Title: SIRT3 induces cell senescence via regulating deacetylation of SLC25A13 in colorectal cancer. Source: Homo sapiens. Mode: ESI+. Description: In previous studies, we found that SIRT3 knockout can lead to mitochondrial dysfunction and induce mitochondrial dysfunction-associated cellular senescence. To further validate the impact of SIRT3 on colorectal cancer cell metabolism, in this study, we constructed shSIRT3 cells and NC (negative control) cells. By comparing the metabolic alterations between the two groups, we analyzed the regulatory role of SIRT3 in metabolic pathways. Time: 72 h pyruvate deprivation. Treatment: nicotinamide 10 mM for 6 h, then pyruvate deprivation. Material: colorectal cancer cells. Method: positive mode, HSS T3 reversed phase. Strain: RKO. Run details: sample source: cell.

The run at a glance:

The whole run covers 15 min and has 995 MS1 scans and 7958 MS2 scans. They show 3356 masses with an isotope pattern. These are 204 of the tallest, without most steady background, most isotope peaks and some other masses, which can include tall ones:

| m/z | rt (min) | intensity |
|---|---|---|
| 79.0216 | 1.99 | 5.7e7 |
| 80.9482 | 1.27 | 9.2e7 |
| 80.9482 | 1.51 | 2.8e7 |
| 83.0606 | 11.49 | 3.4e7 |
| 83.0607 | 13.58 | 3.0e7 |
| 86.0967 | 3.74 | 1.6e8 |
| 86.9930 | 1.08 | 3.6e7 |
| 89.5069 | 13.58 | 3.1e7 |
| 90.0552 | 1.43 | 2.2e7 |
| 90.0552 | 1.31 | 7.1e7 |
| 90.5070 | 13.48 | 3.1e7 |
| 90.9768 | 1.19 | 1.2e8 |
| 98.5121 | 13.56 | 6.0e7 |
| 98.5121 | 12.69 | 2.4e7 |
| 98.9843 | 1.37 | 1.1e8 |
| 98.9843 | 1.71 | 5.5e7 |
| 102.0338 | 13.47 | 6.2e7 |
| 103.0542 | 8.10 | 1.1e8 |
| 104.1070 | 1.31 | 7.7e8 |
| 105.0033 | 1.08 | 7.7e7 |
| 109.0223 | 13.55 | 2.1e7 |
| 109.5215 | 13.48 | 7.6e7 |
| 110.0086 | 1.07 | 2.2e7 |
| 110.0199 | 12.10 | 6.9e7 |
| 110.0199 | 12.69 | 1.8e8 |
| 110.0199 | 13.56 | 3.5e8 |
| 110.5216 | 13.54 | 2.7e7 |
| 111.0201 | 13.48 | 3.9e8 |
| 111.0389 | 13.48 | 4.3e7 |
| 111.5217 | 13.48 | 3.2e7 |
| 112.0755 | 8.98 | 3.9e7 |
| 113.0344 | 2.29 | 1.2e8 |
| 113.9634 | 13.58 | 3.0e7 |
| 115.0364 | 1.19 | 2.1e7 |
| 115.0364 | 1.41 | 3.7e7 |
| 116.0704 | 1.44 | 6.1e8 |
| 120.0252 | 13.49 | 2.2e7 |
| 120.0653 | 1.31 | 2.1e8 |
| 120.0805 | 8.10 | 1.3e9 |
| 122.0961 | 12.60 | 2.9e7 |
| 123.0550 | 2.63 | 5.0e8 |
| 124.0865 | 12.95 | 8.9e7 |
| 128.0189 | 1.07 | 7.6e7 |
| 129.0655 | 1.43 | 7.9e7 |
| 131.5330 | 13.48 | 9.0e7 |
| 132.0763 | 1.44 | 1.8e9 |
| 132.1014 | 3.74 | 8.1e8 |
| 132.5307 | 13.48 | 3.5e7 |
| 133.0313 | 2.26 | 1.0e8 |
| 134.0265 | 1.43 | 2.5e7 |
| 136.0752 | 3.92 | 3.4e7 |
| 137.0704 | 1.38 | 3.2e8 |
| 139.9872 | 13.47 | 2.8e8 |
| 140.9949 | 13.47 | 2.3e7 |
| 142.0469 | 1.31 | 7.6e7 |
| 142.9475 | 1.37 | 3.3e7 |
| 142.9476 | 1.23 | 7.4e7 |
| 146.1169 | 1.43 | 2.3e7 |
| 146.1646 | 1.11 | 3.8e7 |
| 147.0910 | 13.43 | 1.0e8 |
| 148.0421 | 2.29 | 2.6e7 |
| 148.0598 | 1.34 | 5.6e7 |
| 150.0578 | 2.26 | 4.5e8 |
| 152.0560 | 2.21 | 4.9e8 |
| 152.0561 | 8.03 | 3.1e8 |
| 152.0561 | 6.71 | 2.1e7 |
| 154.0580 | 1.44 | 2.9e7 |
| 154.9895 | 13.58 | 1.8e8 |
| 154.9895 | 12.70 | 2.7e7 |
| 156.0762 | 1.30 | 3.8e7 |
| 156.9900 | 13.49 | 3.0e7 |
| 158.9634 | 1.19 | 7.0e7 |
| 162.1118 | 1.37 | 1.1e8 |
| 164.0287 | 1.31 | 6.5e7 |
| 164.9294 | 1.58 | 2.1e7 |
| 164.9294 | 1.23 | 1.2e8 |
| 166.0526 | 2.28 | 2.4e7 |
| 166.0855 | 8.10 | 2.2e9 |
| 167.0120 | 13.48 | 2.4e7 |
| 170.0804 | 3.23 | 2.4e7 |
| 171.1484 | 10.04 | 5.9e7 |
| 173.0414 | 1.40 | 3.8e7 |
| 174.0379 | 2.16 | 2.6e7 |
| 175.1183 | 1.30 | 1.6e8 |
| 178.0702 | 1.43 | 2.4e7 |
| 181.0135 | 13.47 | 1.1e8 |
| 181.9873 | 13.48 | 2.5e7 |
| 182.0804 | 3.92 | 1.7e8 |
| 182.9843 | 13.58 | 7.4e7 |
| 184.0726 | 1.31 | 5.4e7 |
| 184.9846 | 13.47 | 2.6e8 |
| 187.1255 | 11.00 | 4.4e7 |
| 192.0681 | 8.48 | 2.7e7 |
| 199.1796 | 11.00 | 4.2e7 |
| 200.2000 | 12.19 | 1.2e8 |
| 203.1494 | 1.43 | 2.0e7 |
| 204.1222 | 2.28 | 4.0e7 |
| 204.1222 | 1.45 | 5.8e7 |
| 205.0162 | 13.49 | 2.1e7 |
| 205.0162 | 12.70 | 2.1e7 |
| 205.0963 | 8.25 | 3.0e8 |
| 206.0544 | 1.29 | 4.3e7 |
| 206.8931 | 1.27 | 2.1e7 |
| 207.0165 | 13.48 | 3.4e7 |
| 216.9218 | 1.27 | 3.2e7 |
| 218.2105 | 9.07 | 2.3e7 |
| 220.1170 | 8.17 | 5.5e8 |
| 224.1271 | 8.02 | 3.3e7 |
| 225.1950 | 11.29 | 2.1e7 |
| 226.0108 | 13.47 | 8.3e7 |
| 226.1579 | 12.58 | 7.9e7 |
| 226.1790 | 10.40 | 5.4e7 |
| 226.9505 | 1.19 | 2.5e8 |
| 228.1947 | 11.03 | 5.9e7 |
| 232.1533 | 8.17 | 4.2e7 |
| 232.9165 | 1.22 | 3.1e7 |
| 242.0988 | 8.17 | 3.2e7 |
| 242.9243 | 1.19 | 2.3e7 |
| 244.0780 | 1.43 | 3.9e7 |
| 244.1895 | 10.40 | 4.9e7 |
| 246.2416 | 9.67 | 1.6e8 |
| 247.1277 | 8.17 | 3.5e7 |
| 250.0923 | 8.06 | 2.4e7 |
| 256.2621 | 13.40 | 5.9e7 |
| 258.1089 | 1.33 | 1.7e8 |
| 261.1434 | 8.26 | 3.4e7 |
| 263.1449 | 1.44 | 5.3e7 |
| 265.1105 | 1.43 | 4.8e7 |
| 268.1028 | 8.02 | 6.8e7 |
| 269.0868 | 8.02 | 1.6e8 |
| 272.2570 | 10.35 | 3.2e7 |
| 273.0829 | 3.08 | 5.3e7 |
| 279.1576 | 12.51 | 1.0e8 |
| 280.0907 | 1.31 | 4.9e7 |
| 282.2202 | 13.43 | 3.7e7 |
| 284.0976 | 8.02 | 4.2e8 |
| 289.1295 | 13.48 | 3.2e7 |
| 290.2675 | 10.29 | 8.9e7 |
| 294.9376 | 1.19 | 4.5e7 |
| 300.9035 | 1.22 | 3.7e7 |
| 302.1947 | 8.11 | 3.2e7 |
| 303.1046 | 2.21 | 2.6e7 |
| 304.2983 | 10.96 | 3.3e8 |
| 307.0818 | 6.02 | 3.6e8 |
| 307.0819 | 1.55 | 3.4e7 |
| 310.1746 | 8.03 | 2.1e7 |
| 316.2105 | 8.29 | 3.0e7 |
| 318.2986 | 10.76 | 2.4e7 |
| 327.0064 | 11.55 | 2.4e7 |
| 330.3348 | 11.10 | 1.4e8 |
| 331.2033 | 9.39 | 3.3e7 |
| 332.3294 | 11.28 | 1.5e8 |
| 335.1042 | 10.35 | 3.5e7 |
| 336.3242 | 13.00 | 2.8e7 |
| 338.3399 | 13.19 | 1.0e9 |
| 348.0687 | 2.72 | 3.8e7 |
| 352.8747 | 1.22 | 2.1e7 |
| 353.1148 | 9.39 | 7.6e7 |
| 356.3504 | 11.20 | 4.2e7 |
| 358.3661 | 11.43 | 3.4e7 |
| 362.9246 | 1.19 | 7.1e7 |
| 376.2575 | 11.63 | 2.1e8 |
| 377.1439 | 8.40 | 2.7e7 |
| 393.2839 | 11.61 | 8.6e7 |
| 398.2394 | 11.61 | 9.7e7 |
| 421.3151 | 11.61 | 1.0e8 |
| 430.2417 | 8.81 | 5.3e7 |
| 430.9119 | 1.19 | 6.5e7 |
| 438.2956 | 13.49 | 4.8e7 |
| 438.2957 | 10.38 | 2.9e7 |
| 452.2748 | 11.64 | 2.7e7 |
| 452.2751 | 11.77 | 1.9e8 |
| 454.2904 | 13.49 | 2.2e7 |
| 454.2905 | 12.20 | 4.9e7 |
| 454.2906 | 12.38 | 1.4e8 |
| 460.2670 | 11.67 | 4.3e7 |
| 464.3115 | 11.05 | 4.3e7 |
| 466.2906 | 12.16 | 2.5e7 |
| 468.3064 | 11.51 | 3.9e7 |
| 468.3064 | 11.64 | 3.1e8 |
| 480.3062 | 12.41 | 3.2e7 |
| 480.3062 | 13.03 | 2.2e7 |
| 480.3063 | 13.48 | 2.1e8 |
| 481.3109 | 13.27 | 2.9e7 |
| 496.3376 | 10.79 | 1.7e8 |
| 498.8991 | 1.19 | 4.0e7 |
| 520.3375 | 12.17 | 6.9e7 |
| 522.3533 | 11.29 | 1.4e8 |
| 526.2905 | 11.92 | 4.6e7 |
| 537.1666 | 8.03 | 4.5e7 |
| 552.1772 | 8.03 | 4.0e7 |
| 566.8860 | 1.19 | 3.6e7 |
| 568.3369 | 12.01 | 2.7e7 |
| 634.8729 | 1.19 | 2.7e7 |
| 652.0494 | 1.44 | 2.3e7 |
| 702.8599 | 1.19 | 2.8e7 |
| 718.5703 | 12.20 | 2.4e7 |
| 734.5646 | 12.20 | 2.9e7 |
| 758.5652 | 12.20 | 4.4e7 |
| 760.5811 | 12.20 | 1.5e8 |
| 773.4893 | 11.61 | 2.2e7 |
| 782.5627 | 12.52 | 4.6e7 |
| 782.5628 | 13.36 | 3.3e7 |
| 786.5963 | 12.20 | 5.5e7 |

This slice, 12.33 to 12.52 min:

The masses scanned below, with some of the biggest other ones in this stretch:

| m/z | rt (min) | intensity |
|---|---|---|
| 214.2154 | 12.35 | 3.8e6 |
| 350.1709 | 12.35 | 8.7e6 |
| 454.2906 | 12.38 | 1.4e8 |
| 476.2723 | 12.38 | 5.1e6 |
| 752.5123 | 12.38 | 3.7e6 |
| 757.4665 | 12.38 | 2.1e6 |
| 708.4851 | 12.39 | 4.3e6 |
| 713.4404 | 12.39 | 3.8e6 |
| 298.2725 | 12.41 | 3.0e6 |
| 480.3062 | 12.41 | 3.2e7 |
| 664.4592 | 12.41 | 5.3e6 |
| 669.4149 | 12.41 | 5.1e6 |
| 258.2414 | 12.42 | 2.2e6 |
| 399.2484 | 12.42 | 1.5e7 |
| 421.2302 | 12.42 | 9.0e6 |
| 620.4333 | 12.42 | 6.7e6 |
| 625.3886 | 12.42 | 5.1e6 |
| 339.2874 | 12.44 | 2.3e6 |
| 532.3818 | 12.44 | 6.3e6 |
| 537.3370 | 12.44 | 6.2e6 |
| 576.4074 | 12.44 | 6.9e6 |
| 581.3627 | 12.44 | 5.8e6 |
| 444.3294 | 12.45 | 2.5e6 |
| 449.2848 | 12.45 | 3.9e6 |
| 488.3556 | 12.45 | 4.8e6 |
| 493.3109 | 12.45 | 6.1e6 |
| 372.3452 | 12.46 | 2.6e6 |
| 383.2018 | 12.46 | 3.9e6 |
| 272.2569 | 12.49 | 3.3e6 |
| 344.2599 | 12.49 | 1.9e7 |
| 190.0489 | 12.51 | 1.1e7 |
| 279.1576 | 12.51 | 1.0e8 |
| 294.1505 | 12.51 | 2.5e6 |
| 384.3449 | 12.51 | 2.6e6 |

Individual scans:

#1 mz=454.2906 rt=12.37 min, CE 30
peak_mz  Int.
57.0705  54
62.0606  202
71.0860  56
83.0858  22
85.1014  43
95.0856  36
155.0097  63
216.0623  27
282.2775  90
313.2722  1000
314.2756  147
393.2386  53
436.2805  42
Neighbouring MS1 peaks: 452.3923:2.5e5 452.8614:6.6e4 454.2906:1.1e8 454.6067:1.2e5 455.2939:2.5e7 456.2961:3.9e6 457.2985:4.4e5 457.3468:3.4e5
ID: [M+H]+ of LPE 16:0, C21H44NO7P (rule-based lipid annotation). The spectrum gives chain length, not branching or attachment site.
Annotated peaks: 57.0705 = C4H9+; 62.0606 = C2H8NO+; 71.0860 = C5H11+; 85.1014 = C6H13+; 155.0097 = C3H8O5P+; 393.2386 = C19H38O6P+ loss of C2H7NO; 436.2805 = C21H43NO6P+ loss of H2O

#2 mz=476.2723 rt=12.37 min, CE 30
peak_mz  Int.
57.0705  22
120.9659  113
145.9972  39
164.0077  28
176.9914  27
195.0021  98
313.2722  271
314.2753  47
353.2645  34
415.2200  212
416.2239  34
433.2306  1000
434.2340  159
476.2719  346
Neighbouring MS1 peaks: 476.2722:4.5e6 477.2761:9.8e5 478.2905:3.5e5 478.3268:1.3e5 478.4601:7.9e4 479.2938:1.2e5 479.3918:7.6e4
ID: Appears at about the same time as scan 1, and together they fit one molecule, C21H44NO7P, as [M+H]+ there and [M+Na]+ here. A weak lead: LPE 16:0, C21H44NO7P, [M+Na]+.

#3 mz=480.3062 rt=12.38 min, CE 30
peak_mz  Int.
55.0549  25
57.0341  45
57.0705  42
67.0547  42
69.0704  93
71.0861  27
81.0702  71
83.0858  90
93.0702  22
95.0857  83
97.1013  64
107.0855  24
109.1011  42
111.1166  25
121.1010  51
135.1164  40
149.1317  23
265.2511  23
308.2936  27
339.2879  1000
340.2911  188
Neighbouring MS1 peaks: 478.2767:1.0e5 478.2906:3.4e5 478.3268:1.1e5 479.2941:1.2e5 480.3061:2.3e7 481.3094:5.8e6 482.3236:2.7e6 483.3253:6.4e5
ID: lysophosphatidylethanolamine; LPE 18:1; C23H46NO7P; [M+H]+. The chain is known only by its carbons and double bonds.
Annotated peaks: 57.0341 = C3H5O+; 57.0705 = C4H9+; 67.0547 = C5H7+; 69.0704 = C5H9+; 81.0702 = C6H9+; 83.0858 = C6H11+; 95.0857 = C7H11+; 97.1013 = C7H13+; 109.1011 = C8H13+; 121.1010 = C9H13+; 135.1164 = C10H15+; 339.2879 = C21H39O3+ loss of C2H8NO4P

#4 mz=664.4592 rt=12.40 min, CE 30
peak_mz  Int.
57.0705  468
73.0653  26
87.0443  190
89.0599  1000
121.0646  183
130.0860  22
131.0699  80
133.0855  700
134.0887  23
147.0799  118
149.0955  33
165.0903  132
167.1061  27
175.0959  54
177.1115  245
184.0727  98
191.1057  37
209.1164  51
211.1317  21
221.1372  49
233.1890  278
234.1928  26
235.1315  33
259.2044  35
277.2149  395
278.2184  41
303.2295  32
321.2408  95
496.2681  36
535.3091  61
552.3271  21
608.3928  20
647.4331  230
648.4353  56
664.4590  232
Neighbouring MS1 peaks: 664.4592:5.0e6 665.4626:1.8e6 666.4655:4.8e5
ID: Likely formula C34H62O11 ([M+NH4]+, ion C34H66NO11+). (p = 1.00). Likely class: Benzene and substituted derivatives.
Annotated peaks: 57.0705 = C4H9+; 87.0443 = C4H7O2+; 89.0599 = C4H9O2+; 121.0646 = C8H9O+; 131.0699 = C6H11O3+; 133.0855 = C6H13O3+; 147.0799 = C10H11O+; 165.0903 = C10H13O2+; 175.0959 = C8H15O4+; 177.1115 = C8H17O4+; 209.1164 = C12H17O3+; 233.1890 = C16H25O+; 535.3091 = C26H47O11+ loss of C8H19N; 664.4590 = precursor
Structure candidates for C34H62O11 [M+NH4]+, most likely first: Oxtoxynol-10, CC(C)(C)CC(C)(C)c1ccc(OCCOCCOCCOCCOCCOCCOCCOCCOCCOCCO)cc1 48%; CCCCCCCCc1ccc(OCCOCCOCCOCCOCCOCCOCCOCCOCCOCCO)cc1 10%; other 42%

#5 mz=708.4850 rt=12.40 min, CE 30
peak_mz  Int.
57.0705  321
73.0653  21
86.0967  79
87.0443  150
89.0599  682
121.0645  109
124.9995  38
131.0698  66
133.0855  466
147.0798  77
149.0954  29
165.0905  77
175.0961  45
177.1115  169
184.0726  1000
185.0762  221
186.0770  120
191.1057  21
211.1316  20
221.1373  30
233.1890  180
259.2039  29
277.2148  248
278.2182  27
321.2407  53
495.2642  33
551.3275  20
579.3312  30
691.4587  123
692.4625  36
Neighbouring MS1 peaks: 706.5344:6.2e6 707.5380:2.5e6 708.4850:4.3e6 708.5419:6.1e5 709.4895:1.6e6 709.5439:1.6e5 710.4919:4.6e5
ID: By mass alone: 133.0855 C6H13O3+, 131.0698 C6H11O3+, 121.0645 C8H9O+, 89.0599 C4H9O2+, 87.0443 C4H7O2+, 86.0967 C5H12N+. Often a marker: 133.0855 (polyethylene glycol unit), 89.0599 (polyethylene glycol unit); isomers are possible.

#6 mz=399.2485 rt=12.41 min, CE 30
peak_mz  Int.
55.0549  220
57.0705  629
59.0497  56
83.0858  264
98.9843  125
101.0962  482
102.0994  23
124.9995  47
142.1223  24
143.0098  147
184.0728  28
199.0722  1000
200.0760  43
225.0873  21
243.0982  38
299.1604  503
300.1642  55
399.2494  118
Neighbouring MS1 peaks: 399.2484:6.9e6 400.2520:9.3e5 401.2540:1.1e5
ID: C18H39O7P, seen as [M+H]+; assigned to Tri(butoxyethyl)phosphate, CCCCOCCOP(=O)(OCCOCCCC)OCCOCCCC. (p = 0.97). Likely class: Organic phosphoric acids and derivatives.
Annotated peaks: 55.0549 = C4H7+; 57.0705 = C4H9+ (piece *CCCC); 59.0497 = C3H7O+; 83.0858 = C6H11+; 98.9843 = H4O4P+; 101.0962 = C6H13O+ (piece *CCOCCCC); 124.9995 = C2H6O4P+; 143.0098 = C2H8O5P+; 199.0722 = C6H16O5P+; 399.2494 = precursor
Structure candidates for C18H39O7P [M+H]+, most likely first: Tri(butoxyethyl)phosphate, CCCCOCCOP(=O)(OCCOCCCC)OCCOCCCC 97%; other 3%

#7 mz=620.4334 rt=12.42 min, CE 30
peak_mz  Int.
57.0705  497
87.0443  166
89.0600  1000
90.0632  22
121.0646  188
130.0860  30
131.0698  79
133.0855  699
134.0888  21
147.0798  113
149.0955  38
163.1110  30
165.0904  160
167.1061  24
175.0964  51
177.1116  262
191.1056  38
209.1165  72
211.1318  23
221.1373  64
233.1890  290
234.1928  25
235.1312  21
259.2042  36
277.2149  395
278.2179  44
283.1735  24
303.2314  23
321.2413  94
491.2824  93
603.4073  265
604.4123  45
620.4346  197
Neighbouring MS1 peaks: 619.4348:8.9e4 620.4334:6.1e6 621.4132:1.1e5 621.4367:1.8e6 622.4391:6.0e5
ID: Likely formula C32H58O10 ([M+NH4]+, ion C32H62NO10+). (p = 1.00).
Annotated peaks: 57.0705 = C4H9+; 87.0443 = C4H7O2+; 89.0600 = C4H9O2+; 121.0646 = C8H9O+; 131.0698 = C6H11O3+; 133.0855 = C6H13O3+; 147.0798 = C10H11O+; 165.0904 = C10H13O2+; 175.0964 = C8H15O4+; 177.1116 = C8H17O4+; 209.1165 = C12H17O3+; 221.1373 = C10H21O5+; 233.1890 = C16H25O+; 321.2413 = C20H33O3+; 620.4346 = precursor
Structure candidates for C32H58O10 [M+NH4]+, most likely first: Igepal CA, CC(C)(C)CC(C)(C)c1ccc(OCCOCCOCCOCCOCCOCCOCCOCCOCCO)cc1 48%; CCCCCCCCc1ccc(OCCOCCOCCOCCOCCOCCOCCOCCOCCO)cc1 10%; other 42%

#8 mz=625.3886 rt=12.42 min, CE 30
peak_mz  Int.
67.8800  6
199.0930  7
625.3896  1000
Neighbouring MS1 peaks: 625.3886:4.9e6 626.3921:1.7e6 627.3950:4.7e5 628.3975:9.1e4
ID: Appears at about the same time as scan 7, and the two masses fit one molecule, C32H58O10, as [M+NH4]+ there and [M+Na]+ here. So this ion is probably C32H58NaO10+.
Annotated peaks: 199.0930 = C8H16NaO4+; 625.3896 = precursor

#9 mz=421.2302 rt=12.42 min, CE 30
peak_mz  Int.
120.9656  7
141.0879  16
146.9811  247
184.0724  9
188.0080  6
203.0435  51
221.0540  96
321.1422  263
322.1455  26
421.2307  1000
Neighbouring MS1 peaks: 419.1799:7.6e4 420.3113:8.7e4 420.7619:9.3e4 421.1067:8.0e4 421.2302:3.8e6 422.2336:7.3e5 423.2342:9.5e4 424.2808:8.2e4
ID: Comes out with scan 6, and together they fit one molecule, C18H39O7P, as [M+H]+ there and [M+Na]+ here. The ion is then C18H39NaO7P+.
Annotated peaks: 141.0879 = C6H14NaO2+; 146.9811 = C2H5NaO4P+; 203.0435 = C6H13NaO4P+; 221.0540 = C6H15NaO5P+; 421.2307 = precursor
Structure candidates for C18H39O7P [M+Na]+, most likely first: Tri(butoxyethyl)phosphate, CCCCOCCOP(=O)(OCCOCCCC)OCCOCCCC 17%; other 83%

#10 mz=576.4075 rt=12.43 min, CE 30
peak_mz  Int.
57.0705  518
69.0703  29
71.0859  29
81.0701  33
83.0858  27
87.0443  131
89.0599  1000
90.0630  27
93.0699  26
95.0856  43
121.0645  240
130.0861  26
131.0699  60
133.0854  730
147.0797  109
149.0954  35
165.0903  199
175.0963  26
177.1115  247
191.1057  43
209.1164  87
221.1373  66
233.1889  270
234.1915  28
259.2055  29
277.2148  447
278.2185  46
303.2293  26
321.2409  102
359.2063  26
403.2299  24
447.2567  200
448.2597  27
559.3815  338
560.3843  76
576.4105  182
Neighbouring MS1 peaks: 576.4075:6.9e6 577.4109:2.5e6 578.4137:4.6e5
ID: Tentatively Anapoe-X-114, CC(C)(C)CC(C)(C)c1ccc(OCCOCCOCCOCCOCCOCCOCCOCCO)cc1 (C30H54O9, [M+NH4]+). (p = 0.54).
Annotated peaks: 57.0705 = C4H9+; 87.0443 = C4H7O2+; 89.0599 = C4H9O2+; 95.0856 = C7H11+; 121.0645 = C8H9O+; 131.0699 = C6H11O3+; 133.0854 = C6H13O3+; 147.0797 = C10H11O+; 165.0903 = C10H13O2+; 177.1115 = C8H17O4+; 191.1057 = C12H15O2+; 209.1164 = C12H17O3+; 221.1373 = C10H21O5+; 233.1889 = C16H25O+; 576.4105 = precursor
Structure candidates for C30H54O9 [M+NH4]+, most likely first: Anapoe-X-114, CC(C)(C)CC(C)(C)c1ccc(OCCOCCOCCOCCOCCOCCOCCOCCO)cc1 54%; CCCCCCCCc1ccc(OCCOCCOCCOCCOCCOCCOCCOCCO)cc1 11%; other 35%

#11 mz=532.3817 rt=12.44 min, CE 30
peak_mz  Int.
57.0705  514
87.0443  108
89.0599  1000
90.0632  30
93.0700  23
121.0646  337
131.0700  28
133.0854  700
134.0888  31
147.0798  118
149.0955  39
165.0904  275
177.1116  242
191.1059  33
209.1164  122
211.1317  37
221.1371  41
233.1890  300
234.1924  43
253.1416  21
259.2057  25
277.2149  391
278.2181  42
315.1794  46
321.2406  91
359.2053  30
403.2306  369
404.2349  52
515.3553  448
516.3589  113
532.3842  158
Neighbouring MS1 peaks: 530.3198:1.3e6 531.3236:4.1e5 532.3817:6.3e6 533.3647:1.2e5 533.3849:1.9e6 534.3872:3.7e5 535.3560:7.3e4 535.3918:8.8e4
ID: [M+NH4]+ of C28H50O8, probably CC(C)(C)CC(C)(C)c1ccc(OCCOCCOCCOCCOCCOCCOCCO)cc1. (p = 0.74).
Annotated peaks: 57.0705 = C4H9+ (piece *C(C)(C)C); 87.0443 = C4H7O2+; 121.0646 = C8H9O+; 147.0798 = C10H11O+; 165.0904 = C10H13O2+; 209.1164 = C12H17O3+; 233.1890 = C16H25O+ (piece *CCOc1ccc(C(C)(C)CC(C)(C)C)cc1); 315.1794 = C16H27O6+; 532.3842 = precursor
Structure candidates for C28H50O8 [M+NH4]+, most likely first: CC(C)(C)CC(C)(C)c1ccc(OCCOCCOCCOCCOCCOCCOCCO)cc1 74%; other 26%

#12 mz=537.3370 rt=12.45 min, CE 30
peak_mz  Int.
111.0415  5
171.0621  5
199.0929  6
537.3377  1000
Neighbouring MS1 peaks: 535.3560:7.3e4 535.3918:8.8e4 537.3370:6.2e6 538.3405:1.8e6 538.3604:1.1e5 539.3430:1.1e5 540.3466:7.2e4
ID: Appears at about the same time as scan 11, and the two masses fit one molecule, C28H50O8, as [M+NH4]+ there and [M+Na]+ here. That would make the ion C28H50NaO8+.
Annotated peaks: 111.0415 = C4H8NaO2+; 171.0621 = C6H12NaO4+; 537.3377 = precursor

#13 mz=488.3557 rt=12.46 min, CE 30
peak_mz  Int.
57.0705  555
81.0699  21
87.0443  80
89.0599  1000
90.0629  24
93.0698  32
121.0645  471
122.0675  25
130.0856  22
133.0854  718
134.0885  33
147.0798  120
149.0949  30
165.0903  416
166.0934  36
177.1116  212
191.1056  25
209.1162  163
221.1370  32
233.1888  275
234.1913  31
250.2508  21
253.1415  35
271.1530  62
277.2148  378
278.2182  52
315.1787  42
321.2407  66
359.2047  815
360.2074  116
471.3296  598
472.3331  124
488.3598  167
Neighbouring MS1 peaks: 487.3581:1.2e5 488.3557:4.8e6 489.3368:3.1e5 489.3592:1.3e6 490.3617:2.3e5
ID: [M+NH4]+ of C26H46O7, probably CC(C)(C)CC(C)(C)c1ccc(OCCOCCOCCOCCOCCOCCO)cc1. (p = 0.78). Likely class: Benzene and substituted derivatives.
Annotated peaks: 57.0705 = C4H9+ (piece *C(C)(C)C); 87.0443 = C4H7O2+; 121.0645 = C8H9O+; 147.0798 = C10H11O+; 165.0903 = C10H13O2+; 209.1162 = C12H17O3+; 271.1530 = C14H23O5+; 471.3296 = C26H47O7+ loss of NH3; 488.3598 = precursor
Structure candidates for C26H46O7 [M+NH4]+, most likely first: CC(C)(C)CC(C)(C)c1ccc(OCCOCCOCCOCCOCCOCCO)cc1 78%; other 22%

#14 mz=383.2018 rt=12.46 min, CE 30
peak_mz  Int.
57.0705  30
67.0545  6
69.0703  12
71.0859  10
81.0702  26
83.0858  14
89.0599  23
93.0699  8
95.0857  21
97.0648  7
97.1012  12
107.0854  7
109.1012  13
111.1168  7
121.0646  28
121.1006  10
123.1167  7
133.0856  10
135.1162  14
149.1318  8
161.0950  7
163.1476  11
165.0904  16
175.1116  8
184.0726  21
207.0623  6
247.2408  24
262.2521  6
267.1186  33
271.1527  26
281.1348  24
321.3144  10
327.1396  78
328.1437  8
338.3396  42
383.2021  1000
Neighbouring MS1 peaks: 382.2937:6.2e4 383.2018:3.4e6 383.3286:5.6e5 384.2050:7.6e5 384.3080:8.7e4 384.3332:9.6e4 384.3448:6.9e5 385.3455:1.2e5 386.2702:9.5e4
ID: Ion formula C18H32NaO7+; adduct and structure open. (p = 0.98). Likely class: Carboxylic acids and derivatives. A better scan would help confirm this.
Annotated peaks: 57.0705 = C4H9+; 67.0545 = C5H7+; 69.0703 = C5H9+; 71.0859 = C5H11+; 81.0702 = C6H9+; 83.0858 = C6H11+; 89.0599 = C4H9O2+; 93.0699 = C7H9+; 95.0857 = C7H11+; 97.0648 = C6H9O+; 97.1012 = C7H13+; 107.0854 = C8H11+; 109.1012 = C8H13+; 111.1168 = C8H15+; 121.0646 = C8H9O+; 121.1006 = C9H13+; 123.1167 = C9H15+; 133.0856 = C6H13O3+; 135.1162 = C10H15+; 149.1318 = C11H17+; 161.0950 = C11H13O+; 163.1476 = C12H19+; 165.0904 = C10H13O2+; 175.1116 = C12H15O+; 207.0623 = C9H12NaO4+ loss of C9H20O3; 281.1348 = C13H22NaO5+ loss of C5H10O2; 383.2021 = precursor

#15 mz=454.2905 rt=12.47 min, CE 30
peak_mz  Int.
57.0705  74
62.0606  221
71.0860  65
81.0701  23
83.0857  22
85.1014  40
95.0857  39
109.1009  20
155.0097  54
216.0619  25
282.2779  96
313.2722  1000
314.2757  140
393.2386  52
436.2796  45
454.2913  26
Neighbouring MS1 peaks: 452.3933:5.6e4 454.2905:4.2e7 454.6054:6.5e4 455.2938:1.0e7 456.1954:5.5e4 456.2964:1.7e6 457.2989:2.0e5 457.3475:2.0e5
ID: Fragments are those of a lysophosphatidylethanolamine. Mass fits LPE 16:0, C21H44NO7P, as [M+H]+.
Annotated peaks: 57.0705 = C4H9+; 62.0606 = C2H8NO+; 71.0860 = C5H11+; 155.0097 = C3H8O5P+; 282.2779 = C18H36NO+ loss of C3H9O6P; 393.2386 = C19H38O6P+ loss of C2H7NO; 454.2913 = precursor

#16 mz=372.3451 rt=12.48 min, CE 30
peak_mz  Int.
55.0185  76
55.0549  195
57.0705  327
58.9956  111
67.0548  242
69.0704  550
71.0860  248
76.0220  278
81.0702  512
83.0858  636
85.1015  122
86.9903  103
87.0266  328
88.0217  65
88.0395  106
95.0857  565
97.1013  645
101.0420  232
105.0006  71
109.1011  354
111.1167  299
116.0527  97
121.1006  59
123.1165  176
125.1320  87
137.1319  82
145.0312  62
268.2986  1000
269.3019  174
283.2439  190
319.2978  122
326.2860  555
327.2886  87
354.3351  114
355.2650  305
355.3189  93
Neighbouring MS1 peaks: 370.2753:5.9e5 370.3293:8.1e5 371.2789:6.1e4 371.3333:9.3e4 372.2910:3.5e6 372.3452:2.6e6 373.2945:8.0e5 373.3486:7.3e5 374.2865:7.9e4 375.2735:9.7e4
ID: Ion formula C22H46NO3+; adduct and structure open. (p = 0.93) The spectrum may be mixed.
Annotated peaks: 55.0185 = C3H3O+; 55.0549 = C4H7+; 57.0705 = C4H9+; 67.0548 = C5H7+; 69.0704 = C5H9+; 71.0860 = C5H11+; 81.0702 = C6H9+; 83.0858 = C6H11+; 85.1015 = C6H13+; 88.0395 = C3H6NO2+; 95.0857 = C7H11+; 97.1013 = C7H13+; 109.1011 = C8H13+; 111.1167 = C8H15+; 121.1006 = C9H13+; 123.1165 = C9H15+; 125.1320 = C9H17+; 137.1319 = C10H17+; 354.3351 = C22H44NO2+ loss of H2O

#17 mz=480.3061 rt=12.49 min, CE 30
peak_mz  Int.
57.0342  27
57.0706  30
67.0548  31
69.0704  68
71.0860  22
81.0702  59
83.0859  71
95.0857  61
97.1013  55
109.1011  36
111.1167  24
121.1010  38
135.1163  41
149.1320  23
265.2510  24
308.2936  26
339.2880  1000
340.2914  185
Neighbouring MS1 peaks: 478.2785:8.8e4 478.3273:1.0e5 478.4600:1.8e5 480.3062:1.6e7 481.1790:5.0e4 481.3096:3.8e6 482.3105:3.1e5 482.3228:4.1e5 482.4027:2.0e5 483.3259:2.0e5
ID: lysophosphatidylethanolamine; LPE 18:1; C23H46NO7P; [M+H]+.
Annotated peaks: 69.0704 = C5H9+; 81.0702 = C6H9+; 83.0859 = C6H11+; 95.0857 = C7H11+; 97.1013 = C7H13+; 135.1163 = C10H15+; 339.2880 = C21H39O3+ loss of C2H8NO4P

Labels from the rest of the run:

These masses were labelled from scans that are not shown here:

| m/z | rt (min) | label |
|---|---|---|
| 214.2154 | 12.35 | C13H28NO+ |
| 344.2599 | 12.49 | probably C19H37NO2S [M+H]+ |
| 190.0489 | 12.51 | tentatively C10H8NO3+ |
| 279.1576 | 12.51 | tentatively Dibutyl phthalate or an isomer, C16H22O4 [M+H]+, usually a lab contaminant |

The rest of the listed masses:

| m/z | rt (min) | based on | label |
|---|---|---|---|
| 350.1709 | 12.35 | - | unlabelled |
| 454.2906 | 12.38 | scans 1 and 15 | LPE 16:0, C21H44NO7P [M+H]+ |
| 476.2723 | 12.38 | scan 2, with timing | probably [M+Na]+ of the molecule that gives 454.2906 (LPE 16:0) |
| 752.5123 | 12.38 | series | probably a PEG-type polymer or detergent, in a series with steps of C2H4O |
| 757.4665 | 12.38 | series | probably a PEG-type polymer or detergent, in a series with steps of C2H4O |
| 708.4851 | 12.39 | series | probably a PEG-type polymer or detergent, in a series with steps of C2H4O |
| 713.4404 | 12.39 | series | probably a PEG-type polymer or detergent, in a series with steps of C2H4O |
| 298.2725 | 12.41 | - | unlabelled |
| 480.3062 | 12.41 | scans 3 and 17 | LPE 18:1, C23H46NO7P [M+H]+ |
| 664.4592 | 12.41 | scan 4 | probably C34H62O11 [M+NH4]+, in a PEG-type series, so probably a contaminant |
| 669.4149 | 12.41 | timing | probably [M+Na]+ of the molecule that gives 664.4592 (C34H62O11), in a PEG-type series, so probably a contaminant |
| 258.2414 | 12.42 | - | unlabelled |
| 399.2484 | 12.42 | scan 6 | Tri(butoxyethyl)phosphate, C18H39O7P [M+H]+, usually a lab contaminant |
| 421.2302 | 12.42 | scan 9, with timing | probably [M+Na]+ of the molecule that gives 399.2484 (Tri(butoxyethyl)phosphate), usually a lab contaminant |
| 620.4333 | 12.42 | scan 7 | probably C32H58O10 [M+NH4]+, in a PEG-type series, so probably a contaminant |
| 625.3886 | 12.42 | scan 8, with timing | probably [M+Na]+ of the molecule that gives 620.4333 (C32H58O10), in a PEG-type series, so probably a contaminant |
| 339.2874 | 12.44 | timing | probably an in-source fragment of the molecule that gives 480.3062 (LPE 18:1) |
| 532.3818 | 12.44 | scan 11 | likely CC(C)(C)CC(C)(C)c1ccc(OCCOCCOCCOCCOCCOCCOCCO)cc1, C28H50O8 [M+NH4]+, usually a lab contaminant |
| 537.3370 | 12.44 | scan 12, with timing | probably [M+Na]+ of the molecule that gives 532.3818 (C28H50O8), usually a lab contaminant |
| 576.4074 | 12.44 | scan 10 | tentatively Anapoe-X-114, C30H54O9 [M+NH4]+, usually a lab contaminant |
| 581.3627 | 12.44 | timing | probably [M+Na]+ of the molecule that gives 576.4074 (tentatively Anapoe-X-114), usually a lab contaminant |
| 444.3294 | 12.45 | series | probably a PEG-type polymer or detergent, in a series with steps of C2H4O |
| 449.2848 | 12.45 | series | probably a PEG-type polymer or detergent, in a series with steps of C2H4O |
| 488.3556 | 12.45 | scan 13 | likely CC(C)(C)CC(C)(C)c1ccc(OCCOCCOCCOCCOCCOCCO)cc1, C26H46O7 [M+NH4]+, usually a lab contaminant |
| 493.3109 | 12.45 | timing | probably [M+Na]+ of the molecule that gives 488.3556 (C26H46O7), usually a lab contaminant |
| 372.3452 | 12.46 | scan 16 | C22H46NO3+ (the spectrum may be mixed) |
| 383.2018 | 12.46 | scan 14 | probably C18H32NaO7+ |
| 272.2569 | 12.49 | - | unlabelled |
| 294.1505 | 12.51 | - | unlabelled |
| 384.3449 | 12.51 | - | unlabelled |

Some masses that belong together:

- At 12.38 min, 2 masses probably come from one molecule, LPE 16:0 (C21H44NO7P): 454.2906 [M+H]+ and 476.2723 [M+Na]+.
- At 12.41 min, 2 masses probably come from one molecule, LPE 18:1 (C23H46NO7P): 480.3062 [M+H]+ and 339.2874 fragment.
- At 12.41 min, 2 masses probably come from one molecule, C34H62O11, in a PEG-type series, so probably a contaminant: 664.4592 [M+NH4]+ and 669.4149 [M+Na]+.
- At 12.42 min, 2 masses probably come from one molecule, Tri(butoxyethyl)phosphate (C18H39O7P), usually a lab contaminant: 399.2484 [M+H]+ and 421.2302 [M+Na]+.
- At 12.42 min, 2 masses probably come from one molecule, C32H58O10, in a PEG-type series, so probably a contaminant: 620.4333 [M+NH4]+ and 625.3886 [M+Na]+.
- At 12.44 min, 2 masses probably come from one molecule, likely CC(C)(C)CC(C)(C)c1ccc(OCCOCCOCCOCCOCCOCCOCCO)cc1 (C28H50O8), usually a lab contaminant: 532.3818 [M+NH4]+ and 537.3370 [M+Na]+.
- At 12.44 min, 2 masses probably come from one molecule, tentatively Anapoe-X-114 (C30H54O9), usually a lab contaminant: 576.4074 [M+NH4]+ and 581.3627 [M+Na]+.
- At 12.45 min, 2 masses probably come from one molecule, likely CC(C)(C)CC(C)(C)c1ccc(OCCOCCOCCOCCOCCOCCO)cc1 (C26H46O7), usually a lab contaminant: 488.3556 [M+NH4]+ and 493.3109 [M+Na]+.